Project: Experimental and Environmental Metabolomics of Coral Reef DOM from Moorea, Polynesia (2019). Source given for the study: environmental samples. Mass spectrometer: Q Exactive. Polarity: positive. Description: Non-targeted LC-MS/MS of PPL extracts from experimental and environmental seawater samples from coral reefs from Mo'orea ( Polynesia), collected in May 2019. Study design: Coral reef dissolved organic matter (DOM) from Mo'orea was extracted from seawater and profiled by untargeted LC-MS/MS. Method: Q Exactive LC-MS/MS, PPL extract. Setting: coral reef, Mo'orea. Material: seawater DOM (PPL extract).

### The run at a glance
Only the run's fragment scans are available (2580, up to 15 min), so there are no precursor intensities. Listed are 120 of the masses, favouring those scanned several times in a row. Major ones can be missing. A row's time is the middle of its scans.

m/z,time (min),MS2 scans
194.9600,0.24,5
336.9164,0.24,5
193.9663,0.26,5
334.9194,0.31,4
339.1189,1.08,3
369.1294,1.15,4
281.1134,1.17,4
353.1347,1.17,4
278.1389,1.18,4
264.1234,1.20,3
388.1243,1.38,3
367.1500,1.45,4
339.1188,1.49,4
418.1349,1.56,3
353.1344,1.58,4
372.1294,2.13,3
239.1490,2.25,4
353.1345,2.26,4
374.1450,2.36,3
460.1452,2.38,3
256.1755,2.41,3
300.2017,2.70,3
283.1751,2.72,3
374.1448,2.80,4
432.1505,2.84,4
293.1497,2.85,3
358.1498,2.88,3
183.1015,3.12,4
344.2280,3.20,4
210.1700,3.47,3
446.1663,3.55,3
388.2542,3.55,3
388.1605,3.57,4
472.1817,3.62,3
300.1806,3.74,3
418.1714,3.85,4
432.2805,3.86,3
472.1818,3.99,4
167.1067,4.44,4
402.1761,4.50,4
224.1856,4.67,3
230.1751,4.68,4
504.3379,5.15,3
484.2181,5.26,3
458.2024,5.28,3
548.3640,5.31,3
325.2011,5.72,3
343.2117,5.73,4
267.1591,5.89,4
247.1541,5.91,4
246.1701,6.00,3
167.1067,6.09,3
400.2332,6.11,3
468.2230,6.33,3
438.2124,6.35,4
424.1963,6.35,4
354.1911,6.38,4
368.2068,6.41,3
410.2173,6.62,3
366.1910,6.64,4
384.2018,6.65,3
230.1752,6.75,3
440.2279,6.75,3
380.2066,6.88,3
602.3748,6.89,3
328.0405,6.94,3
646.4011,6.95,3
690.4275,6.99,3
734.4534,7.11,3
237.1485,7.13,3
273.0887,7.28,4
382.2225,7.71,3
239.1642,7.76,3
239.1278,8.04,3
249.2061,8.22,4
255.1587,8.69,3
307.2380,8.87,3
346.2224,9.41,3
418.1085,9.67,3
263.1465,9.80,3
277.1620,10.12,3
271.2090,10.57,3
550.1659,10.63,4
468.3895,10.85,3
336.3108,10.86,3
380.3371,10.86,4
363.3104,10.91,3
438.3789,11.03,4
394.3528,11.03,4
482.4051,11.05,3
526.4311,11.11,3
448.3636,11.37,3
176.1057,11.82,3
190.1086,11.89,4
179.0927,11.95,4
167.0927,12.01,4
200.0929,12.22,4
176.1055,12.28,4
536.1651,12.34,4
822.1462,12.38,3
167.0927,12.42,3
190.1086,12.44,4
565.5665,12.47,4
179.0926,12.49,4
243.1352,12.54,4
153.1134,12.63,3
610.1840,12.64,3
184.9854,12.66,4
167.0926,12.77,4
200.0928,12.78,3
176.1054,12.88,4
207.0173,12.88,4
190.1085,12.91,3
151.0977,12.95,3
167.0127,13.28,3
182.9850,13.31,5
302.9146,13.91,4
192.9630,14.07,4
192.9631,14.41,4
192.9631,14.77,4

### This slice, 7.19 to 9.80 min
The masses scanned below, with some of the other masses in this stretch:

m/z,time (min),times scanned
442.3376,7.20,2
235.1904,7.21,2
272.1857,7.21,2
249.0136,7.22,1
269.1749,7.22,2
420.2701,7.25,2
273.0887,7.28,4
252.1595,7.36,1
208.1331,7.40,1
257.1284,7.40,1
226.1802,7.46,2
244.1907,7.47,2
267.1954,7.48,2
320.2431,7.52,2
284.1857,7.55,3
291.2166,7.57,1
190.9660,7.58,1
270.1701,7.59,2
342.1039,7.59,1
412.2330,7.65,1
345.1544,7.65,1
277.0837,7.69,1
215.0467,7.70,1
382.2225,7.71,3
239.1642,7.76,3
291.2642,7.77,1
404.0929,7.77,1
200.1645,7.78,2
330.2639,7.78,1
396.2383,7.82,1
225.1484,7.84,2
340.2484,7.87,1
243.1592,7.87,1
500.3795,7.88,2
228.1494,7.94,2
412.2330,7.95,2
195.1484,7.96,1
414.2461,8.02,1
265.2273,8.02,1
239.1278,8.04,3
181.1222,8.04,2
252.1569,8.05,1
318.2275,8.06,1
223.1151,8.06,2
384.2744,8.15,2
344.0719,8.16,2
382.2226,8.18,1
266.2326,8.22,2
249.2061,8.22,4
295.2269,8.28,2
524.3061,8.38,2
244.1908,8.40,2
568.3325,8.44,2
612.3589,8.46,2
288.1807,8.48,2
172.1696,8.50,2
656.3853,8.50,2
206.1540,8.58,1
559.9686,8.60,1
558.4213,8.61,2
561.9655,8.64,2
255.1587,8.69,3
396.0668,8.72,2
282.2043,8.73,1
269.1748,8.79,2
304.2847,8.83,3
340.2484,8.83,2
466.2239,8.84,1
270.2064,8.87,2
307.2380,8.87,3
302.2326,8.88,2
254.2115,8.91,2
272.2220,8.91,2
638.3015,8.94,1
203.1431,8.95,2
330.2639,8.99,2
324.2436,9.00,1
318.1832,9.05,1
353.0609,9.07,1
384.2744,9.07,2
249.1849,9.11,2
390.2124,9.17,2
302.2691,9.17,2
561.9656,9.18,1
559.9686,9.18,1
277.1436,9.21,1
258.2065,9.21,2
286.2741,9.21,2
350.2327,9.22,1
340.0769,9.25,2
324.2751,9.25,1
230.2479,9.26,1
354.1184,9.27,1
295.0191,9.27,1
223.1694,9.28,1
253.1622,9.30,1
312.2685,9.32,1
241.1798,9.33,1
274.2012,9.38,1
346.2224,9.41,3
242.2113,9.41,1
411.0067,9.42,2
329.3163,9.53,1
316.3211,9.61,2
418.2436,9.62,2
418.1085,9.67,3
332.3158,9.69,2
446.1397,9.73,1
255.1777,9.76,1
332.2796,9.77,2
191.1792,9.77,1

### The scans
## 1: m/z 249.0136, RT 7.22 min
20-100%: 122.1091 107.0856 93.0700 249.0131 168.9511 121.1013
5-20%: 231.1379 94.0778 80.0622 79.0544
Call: Not annotated.

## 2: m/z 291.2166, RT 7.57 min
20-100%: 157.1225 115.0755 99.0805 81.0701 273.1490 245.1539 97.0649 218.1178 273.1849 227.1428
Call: Ion C15H31O5+, likely [M+H]+ of C15H30O5; structure open.
Fragment ions: 81.0701: C6H9+; 97.0649: C6H9O+; 99.0805: C6H11O+; 115.0755: C6H11O2+; 157.1225: C9H17O2+

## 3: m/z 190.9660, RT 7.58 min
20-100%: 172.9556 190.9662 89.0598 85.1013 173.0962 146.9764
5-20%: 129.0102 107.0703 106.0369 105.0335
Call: Ion C7H5Cl2O2+, likely [M+H]+ of C7H4Cl2O2; structure open.

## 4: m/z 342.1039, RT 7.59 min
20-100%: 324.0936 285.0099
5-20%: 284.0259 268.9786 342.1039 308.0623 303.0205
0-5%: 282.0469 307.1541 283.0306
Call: Losses from the precursor: H2O to 324.0936.

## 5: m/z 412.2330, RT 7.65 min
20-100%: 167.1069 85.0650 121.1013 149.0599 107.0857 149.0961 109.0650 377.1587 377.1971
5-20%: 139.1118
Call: Ion C21H34NO7+, likely [M+NH4]+ of C21H30O7; structure open.
Fragment ions: 85.0650: C5H9O+; 107.0857: C8H11+; 109.0650: C7H9O+; 121.1013: C9H13+; 139.1118: C9H15O+; 149.0599: C9H9O2+; 149.0961: C10H13O+; 167.1069: C10H15O2+; 377.1971: C21H29O6+

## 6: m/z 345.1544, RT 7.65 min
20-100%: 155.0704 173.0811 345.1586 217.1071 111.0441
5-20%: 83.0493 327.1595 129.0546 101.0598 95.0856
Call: Possibly a dimer of the ion at 173.0811. Formula candidates: C16H25O8+ 0.80. If C16H25O8+: peaks explained: 217.1071 C10H17O5+, 173.0811 C8H13O4+, 155.0704 C8H11O3+, 129.0546 C6H9O3+, 111.0441 C6H7O2+, 101.0598 C5H9O2+, 95.0856 C7H11+, 83.0493 C5H7O+.

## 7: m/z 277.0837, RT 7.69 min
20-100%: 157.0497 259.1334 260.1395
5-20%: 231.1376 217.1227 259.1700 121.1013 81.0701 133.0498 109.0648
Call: Formula candidates: C11H18O6P+ 0.20. By mass alone: 157.0497 C7H9O4+, 133.0498 C5H9O4+, 121.1013 C9H13+, 109.0648 C7H9O+, 81.0701 C6H9+.

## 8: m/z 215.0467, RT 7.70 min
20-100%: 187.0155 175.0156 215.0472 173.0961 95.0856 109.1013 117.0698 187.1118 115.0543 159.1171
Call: Ion C9H12O4P+, likely [M+H]+ of C9H11O4P; structure open.
Fragment ions: 95.0856: C7H11+; 115.0543: C9H7+; 117.0698: C9H9+; 175.0156: C6H8O4P+; 187.0155: C7H8O4P+; 215.0472: C9H12O4P+ precursor

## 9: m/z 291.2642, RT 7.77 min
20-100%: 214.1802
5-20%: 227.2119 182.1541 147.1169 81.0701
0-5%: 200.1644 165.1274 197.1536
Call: Formula candidates: C15H35N2O3+ 0.10. By mass alone: 81.0701 C6H9+.

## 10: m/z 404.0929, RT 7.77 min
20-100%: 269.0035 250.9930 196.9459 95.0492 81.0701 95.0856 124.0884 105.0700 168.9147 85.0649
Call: Formula candidates: C16H23NO7PS+ 0.26. By mass alone: 105.0700 C8H9+, 95.0856 C7H11+, 95.0492 C6H7O+, 85.0649 C5H9O+, 81.0701 C6H9+.

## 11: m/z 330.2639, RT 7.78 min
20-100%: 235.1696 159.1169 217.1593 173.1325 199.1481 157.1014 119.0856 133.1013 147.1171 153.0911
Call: Ion C18H36NO4+, likely [M+NH4]+ of C18H32O4; structure open.
Fragment ions: 119.0856: C9H11+; 133.1013: C10H13+; 147.1171: C11H15+; 153.0911: C9H13O2+; 157.1014: C12H13+; 159.1169: C12H15+; 173.1325: C13H17+; 199.1481: C15H19+; 217.1593: C15H21O+; 235.1696: C15H23O2+

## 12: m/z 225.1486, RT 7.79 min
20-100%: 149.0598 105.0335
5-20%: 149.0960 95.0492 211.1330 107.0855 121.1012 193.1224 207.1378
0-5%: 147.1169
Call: Ion C13H21O3+, likely [M+H]+ of C13H20O3; structure open. Much of the strong signal is not assigned to this ion.

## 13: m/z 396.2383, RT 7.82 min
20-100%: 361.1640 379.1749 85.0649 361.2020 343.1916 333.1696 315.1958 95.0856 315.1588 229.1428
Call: Composition C21H34NO6+; not identified further.
Fragment ions: 85.0649: C5H9O+; 95.0856: C7H11+; 229.1428: C12H21O4+; 315.1588: C19H23O4+; 315.1958: C20H27O3+; 333.1696: C19H25O5+; 361.2020: C21H29O5+

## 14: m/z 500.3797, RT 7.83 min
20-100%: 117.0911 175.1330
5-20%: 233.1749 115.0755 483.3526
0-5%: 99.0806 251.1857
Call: Likely PPG (8), CC(O)COC(C)COC(C)COC(C)COC(C)COC(C)COC(C)COC(C)CO (C24H50O9, [M+NH4]+).
Fragment ions: 99.0806: C6H11O+; 115.0755: C6H11O2+; 117.0911: C6H13O2+; 175.1330: C9H19O3+; 233.1749: C12H25O4+; 483.3526: C24H51O9+
Ranked candidates for C24H50O9 [M+NH4]+: 0.75 PPG (8), CC(O)COC(C)COC(C)COC(C)COC(C)COC(C)COC(C)COC(C)CO; 0.05 OCCCOCCCOCCCOCCCOCCCOCCCOCCCOCCCO; 0.04 CC(O)COC(C)COC(C)COC(C)COCC(C)OCC(C)OCC(C)OCC(C)O; 0.16 other

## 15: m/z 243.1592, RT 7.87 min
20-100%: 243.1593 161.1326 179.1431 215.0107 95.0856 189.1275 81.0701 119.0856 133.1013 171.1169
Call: A weak lead: FA 13:2;O2, C13H22O4, [M+H]+.
Fragment ions: 81.0701: C6H9+; 95.0856: C7H11+; 119.0856: C9H11+; 133.1013: C10H13+; 161.1326: C12H17+; 171.1169: C13H15+; 179.1431: C12H19O+; 189.1275: C13H17O+; 243.1593: C13H23O4+ precursor

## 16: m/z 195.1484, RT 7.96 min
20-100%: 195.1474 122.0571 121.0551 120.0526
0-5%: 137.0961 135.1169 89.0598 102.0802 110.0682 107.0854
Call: By mass alone: 137.0961 C9H13O+, 135.1169 C10H15+.

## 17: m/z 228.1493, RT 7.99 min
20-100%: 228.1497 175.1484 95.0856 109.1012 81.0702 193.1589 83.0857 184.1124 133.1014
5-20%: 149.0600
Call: Ion formula probably C14H18N3+.
Fragment ions: 81.0702: C6H9+; 83.0857: C6H11+; 95.0856: C7H11+; 109.1012: C8H13+; 133.1014: C10H13+; 184.1124: C13H14N+; 228.1497: C14H18N3+ precursor

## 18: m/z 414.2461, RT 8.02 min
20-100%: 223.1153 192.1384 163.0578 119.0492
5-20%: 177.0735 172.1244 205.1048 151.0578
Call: Formula candidates: C25H36NO2S+ 0.89. Top candidate: [M+H]+ of C25H35NO2S. If C25H36NO2S+: fragment formulas: 223.1153 C13H19OS+, 205.1048 C13H17S+, 192.1384 C12H18NO+, 177.0735 C11H13S+, 163.0578 C10H11S+, 151.0578 C9H11S+, 119.0492 C8H7O+.

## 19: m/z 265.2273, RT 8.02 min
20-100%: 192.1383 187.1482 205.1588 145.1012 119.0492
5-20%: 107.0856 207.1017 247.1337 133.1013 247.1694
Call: Ion formula probably C16H29N2O+. The call may need more than this one scan.
Fragment ions: 107.0856: C8H11+; 119.0492: C8H7O+; 133.1013: C10H13+; 145.1012: C11H13+; 187.1482: C14H19+; 192.1383: C12H18NO+; 205.1588: C14H21O+

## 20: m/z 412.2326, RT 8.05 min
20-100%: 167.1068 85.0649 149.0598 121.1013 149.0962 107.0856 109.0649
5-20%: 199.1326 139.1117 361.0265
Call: Ion C21H34NO7+, likely [M+NH4]+ of C21H30O7; structure open.
Fragment ions: 85.0649: C5H9O+; 107.0856: C8H11+; 109.0649: C7H9O+; 121.1013: C9H13+; 139.1117: C9H15O+; 149.0598: C9H9O2+; 149.0962: C10H13O+; 167.1068: C10H15O2+; 199.1326: C11H19O3+

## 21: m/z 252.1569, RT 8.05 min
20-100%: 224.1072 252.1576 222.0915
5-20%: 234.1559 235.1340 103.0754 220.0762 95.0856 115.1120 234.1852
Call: Ion formula probably C12H23NNaO3+. This scan alone may not settle the call.

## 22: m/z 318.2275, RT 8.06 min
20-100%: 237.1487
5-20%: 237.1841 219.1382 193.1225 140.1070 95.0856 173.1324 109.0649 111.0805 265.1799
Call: Ion formula probably C16H32NO5+.
Fragment ions: 95.0856: C7H11+; 109.0649: C7H9O+; 111.0805: C7H11O+; 140.1070: C8H14NO+; 173.1324: C13H17+; 219.1382: C14H19O2+; 237.1487: C14H21O3+; 237.1841: C15H25O2+; 265.1799: C16H25O3+

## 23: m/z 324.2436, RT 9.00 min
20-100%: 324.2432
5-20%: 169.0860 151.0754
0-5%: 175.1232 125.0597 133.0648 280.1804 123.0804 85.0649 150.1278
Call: By mass alone: 150.1278 C10H16N+, 123.0804 C8H11O+, 85.0649 C5H9O+.

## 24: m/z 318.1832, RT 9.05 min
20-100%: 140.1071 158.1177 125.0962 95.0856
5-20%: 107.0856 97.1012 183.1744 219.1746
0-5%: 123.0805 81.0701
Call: Formula candidates: C16H29ClNO3+ 0.14. By mass alone: 158.1177 C8H16NO2+, 140.1071 C8H14NO+, 125.0962 C8H13O+, 107.0856 C8H11+, 97.1012 C7H13+, 95.0856 C7H11+.

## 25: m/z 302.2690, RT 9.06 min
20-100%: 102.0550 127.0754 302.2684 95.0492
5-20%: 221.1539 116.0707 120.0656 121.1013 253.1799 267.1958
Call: Likely CCCCCCCCCCCCCNC(C(=O)O)C(C)O or a close isomer (C17H35NO3, [M+H]+).
Fragment ions: 95.0492: C6H7O+; 102.0550: C4H8NO2+; 116.0707: C5H10NO2+; 120.0656: C4H10NO3+; 121.1013: C9H13+; 127.0754: C7H11O2+; 302.2684: C17H36NO3+ precursor
Ranked candidates for C17H35NO3 [M+H]+: 0.22 CCCCCCCCCCCCCNC(C(=O)O)C(C)O; 0.78 other

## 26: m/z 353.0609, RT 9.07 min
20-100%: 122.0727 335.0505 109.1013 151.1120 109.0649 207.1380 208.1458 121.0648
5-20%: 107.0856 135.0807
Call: Formula candidates: C10H19NaO10P+ 0.61; C14H18BrN4O2+ 0.36. Top candidate: [M+Na]+ of C10H19O10P. If C10H19NaO10P+: peaks explained: 335.0505 C10H17NaO9P+, 135.0807 C9H11O+, 121.0648 C8H9O+, 109.1013 C8H13+, 109.0649 C7H9O+, 107.0856 C8H11+. Losses from the precursor: H2O to 335.0505.

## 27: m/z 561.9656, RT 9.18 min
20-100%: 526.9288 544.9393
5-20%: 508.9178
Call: Likely inorganic or metal-containing ion.

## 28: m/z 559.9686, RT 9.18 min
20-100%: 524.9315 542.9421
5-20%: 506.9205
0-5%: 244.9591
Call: Likely inorganic or metal-containing ion.

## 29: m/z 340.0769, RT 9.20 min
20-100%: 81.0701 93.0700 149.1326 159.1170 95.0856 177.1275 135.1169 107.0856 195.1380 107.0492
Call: Formula candidates: C16H19ClNO3S+ 0.43. By mass alone: 135.1169 C10H15+, 107.0856 C8H11+, 107.0492 C7H7O+, 95.0856 C7H11+, 93.0700 C7H9+, 81.0701 C6H9+.

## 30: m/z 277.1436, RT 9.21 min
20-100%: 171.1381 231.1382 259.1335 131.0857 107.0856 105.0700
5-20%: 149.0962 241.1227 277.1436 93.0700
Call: Composition C16H21O4+; not identified further.
Fragment ions: 93.0700: C7H9+; 105.0700: C8H9+; 107.0856: C8H11+; 131.0857: C10H11+; 149.0962: C10H13O+; 231.1382: C15H19O2+; 241.1227: C16H17O2+; 259.1335: C16H19O3+; 277.1436: C16H21O4+ precursor

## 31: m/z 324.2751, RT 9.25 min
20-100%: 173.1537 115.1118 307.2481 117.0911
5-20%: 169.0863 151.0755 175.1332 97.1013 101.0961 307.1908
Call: Losses from the precursor: NH3 to 307.2481. By mass alone: 117.0911 C6H13O2+, 115.1118 C7H15O+, 101.0961 C6H13O+, 97.1013 C7H13+.

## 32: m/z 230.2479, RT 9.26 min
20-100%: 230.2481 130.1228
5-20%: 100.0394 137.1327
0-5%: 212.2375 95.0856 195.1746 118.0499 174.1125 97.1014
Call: Ion C14H32NO+, likely [M+H]+ of C14H31NO; structure open.
Fragment ions: 95.0856: C7H11+; 97.1014: C7H13+; 130.1228: C7H16NO+; 212.2375: C14H30N+; 230.2481: C14H32NO+ precursor

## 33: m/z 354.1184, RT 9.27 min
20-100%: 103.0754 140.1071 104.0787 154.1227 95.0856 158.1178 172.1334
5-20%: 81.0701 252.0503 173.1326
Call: Ion formula probably C16H20NO8+.
Fragment ions: 81.0701: C6H9+; 95.0856: C7H11+; 103.0754: C5H11O2+; 140.1071: C8H14NO+; 154.1227: C9H16NO+; 158.1178: C8H16NO2+; 173.1326: C13H17+; 252.0503: C11H10NO6+

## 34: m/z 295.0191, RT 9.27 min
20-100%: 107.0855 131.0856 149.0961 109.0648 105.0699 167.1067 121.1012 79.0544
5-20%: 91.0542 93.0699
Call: By mass alone: 93.0699 C7H9+, 91.0542 C7H7+, 79.0544 C6H7+.

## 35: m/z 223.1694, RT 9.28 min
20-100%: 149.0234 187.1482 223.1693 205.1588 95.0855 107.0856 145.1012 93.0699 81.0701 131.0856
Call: Ion C14H23O2+, likely [M+H]+ of C14H22O2; structure open.
Fragment ions: 81.0701: C6H9+; 93.0699: C7H9+; 95.0855: C7H11+; 107.0856: C8H11+; 145.1012: C11H13+; 187.1482: C14H19+; 205.1588: C14H21O+; 223.1693: C14H23O2+ precursor

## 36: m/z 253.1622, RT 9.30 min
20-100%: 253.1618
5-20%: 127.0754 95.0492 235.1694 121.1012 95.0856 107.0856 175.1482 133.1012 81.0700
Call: Ion formula probably C15H25OS+. This ion alone may not settle the call.
Fragment ions: 81.0700: C6H9+; 95.0492: C6H7O+; 95.0856: C7H11+; 107.0856: C8H11+; 121.1012: C9H13+; 133.1012: C10H13+; 175.1482: C13H19+; 253.1618: C15H25OS+ precursor

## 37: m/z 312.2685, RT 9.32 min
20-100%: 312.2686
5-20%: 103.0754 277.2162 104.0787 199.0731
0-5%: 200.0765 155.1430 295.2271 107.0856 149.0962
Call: By mass alone: 107.0856 C8H11+, 103.0754 C5H11O2+.

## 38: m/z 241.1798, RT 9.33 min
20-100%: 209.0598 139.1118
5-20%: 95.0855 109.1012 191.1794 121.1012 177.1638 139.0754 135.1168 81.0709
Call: Ion C14H25O3+, likely [M+H]+ of C14H24O3; structure open.

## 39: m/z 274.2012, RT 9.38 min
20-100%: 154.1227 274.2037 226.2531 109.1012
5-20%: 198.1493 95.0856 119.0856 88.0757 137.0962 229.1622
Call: By mass alone: 154.1227 C9H16NO+, 109.1012 C8H13+, 95.0856 C7H11+, 88.0757 C4H10NO+.

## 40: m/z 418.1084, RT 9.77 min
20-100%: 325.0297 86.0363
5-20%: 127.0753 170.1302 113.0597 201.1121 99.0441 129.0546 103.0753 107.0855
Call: By mass alone: 129.0546 C6H9O3+, 127.0753 C7H11O2+, 113.0597 C6H9O2+, 107.0855 C8H11+, 103.0753 C5H11O2+, 99.0441 C5H7O2+.

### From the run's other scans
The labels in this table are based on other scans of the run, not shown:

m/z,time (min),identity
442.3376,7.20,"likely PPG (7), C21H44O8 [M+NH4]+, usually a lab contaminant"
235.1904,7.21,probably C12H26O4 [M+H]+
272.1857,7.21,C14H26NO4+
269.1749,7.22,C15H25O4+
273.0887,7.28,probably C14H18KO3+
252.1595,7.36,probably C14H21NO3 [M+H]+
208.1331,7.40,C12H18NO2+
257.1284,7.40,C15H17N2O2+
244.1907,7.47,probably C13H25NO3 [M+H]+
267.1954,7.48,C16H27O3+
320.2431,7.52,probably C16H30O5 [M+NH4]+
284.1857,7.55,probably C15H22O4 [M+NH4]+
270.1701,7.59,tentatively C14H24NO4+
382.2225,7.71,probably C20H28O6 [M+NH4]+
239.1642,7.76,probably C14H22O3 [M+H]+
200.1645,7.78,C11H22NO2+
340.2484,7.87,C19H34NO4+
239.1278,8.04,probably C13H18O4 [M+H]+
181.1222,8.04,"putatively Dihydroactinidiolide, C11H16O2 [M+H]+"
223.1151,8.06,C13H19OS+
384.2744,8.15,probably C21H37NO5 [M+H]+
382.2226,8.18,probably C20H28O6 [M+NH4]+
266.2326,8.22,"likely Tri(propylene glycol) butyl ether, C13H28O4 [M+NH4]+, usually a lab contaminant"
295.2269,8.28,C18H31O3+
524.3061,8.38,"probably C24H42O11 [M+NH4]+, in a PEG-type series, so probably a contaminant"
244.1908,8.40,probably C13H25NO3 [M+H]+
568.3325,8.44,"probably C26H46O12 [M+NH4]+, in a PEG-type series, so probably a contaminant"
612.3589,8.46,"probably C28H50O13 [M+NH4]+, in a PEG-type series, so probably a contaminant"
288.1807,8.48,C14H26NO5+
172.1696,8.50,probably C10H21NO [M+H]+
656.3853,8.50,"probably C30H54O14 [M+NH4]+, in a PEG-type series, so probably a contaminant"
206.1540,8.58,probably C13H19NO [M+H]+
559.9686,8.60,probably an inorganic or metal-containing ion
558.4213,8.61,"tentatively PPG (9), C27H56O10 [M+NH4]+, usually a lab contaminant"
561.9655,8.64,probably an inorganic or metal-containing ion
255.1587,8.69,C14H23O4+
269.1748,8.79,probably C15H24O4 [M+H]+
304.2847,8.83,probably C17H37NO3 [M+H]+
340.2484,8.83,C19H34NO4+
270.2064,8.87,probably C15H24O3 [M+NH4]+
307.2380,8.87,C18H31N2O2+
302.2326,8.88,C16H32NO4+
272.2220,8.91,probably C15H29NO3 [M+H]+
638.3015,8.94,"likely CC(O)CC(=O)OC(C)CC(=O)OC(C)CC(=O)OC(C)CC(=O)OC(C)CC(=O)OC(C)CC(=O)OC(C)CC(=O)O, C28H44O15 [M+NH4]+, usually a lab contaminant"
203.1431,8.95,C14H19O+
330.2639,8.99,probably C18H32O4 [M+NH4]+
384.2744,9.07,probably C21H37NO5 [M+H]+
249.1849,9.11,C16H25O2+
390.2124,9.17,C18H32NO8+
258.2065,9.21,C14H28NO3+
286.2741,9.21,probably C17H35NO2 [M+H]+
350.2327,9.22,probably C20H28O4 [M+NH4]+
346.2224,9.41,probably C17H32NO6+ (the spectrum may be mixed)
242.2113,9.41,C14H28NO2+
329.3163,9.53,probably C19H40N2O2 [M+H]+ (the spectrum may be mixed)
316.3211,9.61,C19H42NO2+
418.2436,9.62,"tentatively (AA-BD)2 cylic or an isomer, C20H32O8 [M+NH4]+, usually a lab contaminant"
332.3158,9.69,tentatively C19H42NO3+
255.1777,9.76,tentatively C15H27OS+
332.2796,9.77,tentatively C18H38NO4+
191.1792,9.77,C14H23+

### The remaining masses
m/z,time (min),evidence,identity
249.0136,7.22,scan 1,unknown
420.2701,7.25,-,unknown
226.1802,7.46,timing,probably [M+H-H2O]+ of the molecule that gives 244.1907 (C13H25NO3)
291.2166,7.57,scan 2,probably C15H30O5 [M+H]+
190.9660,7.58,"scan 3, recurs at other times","probably C7H4Cl2O2 [M+H]+ (perhaps background, or a peak's tail)"
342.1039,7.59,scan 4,unknown
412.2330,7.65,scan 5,probably C21H30O7 [M+NH4]+
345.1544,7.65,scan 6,unknown
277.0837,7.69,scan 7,unknown
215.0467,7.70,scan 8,probably C9H11O4P [M+H]+
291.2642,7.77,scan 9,unknown
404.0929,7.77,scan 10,unknown
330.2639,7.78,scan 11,probably C18H32O4 [M+NH4]+
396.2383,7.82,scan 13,C21H34NO6+
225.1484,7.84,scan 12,probably C13H20O3 [M+H]+ (the spectrum may be mixed)
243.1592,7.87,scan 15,"tentatively FA 13:2;O2, C13H22O4 [M+H]+"
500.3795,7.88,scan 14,"likely PPG (8), C24H50O9 [M+NH4]+, usually a lab contaminant"
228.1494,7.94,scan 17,tentatively C14H18N3+
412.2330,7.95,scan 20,probably C21H30O7 [M+NH4]+
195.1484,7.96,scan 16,unknown
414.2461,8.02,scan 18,unknown
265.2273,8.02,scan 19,tentatively C16H29N2O+
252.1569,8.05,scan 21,tentatively C12H23NNaO3+
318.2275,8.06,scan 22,tentatively C16H32NO5+
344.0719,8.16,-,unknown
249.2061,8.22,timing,"probably [M+H]+ of the molecule that gives 266.2326 (likely Tri(propylene glycol) butyl ether), usually a lab contaminant"
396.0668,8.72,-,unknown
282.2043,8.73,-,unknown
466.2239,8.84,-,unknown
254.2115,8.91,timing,probably [M+H-H2O]+ of the molecule that gives 272.2220 (C15H29NO3)
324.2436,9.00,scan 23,unknown
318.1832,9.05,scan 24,unknown
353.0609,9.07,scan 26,unknown
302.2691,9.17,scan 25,"likely CCCCCCCCCCCCCNC(C(=O)O)C(C)O or an isomer, C17H35NO3 [M+H]+"
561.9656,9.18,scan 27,probably an inorganic or metal-containing ion
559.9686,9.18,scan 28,probably an inorganic or metal-containing ion
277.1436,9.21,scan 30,C16H21O4+
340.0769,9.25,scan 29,unknown
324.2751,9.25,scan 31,unknown
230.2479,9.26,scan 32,probably C14H31NO [M+H]+
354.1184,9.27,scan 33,tentatively C16H20NO8+
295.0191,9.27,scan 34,unknown
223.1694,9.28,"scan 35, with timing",probably [M+H-H2O]+ of the molecule that gives 241.1798 (C14H24O3)
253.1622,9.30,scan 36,tentatively C15H25OS+
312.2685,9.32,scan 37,unknown
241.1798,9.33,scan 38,probably C14H24O3 [M+H]+
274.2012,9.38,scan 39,unknown
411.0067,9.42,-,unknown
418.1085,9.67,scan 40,unknown
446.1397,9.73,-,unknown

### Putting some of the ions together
- At 7.47 min, 2 masses probably come from one molecule, C13H25NO3: 244.1907 [M+H]+ and 226.1802 [M+H-H2O]+.
- At 8.22 min, 2 masses probably come from one molecule, likely Tri(propylene glycol) butyl ether (C13H28O4), usually a lab contaminant: 266.2326 [M+NH4]+ and 249.2061 [M+H]+.
- At 8.91 min, 2 masses probably come from one molecule, C15H29NO3: 272.2220 [M+H]+ and 254.2115 [M+H-H2O]+.
- At 9.33 min, 2 masses probably come from one molecule, C14H24O3: 241.1798 [M+H]+ and 223.1694 [M+H-H2O]+.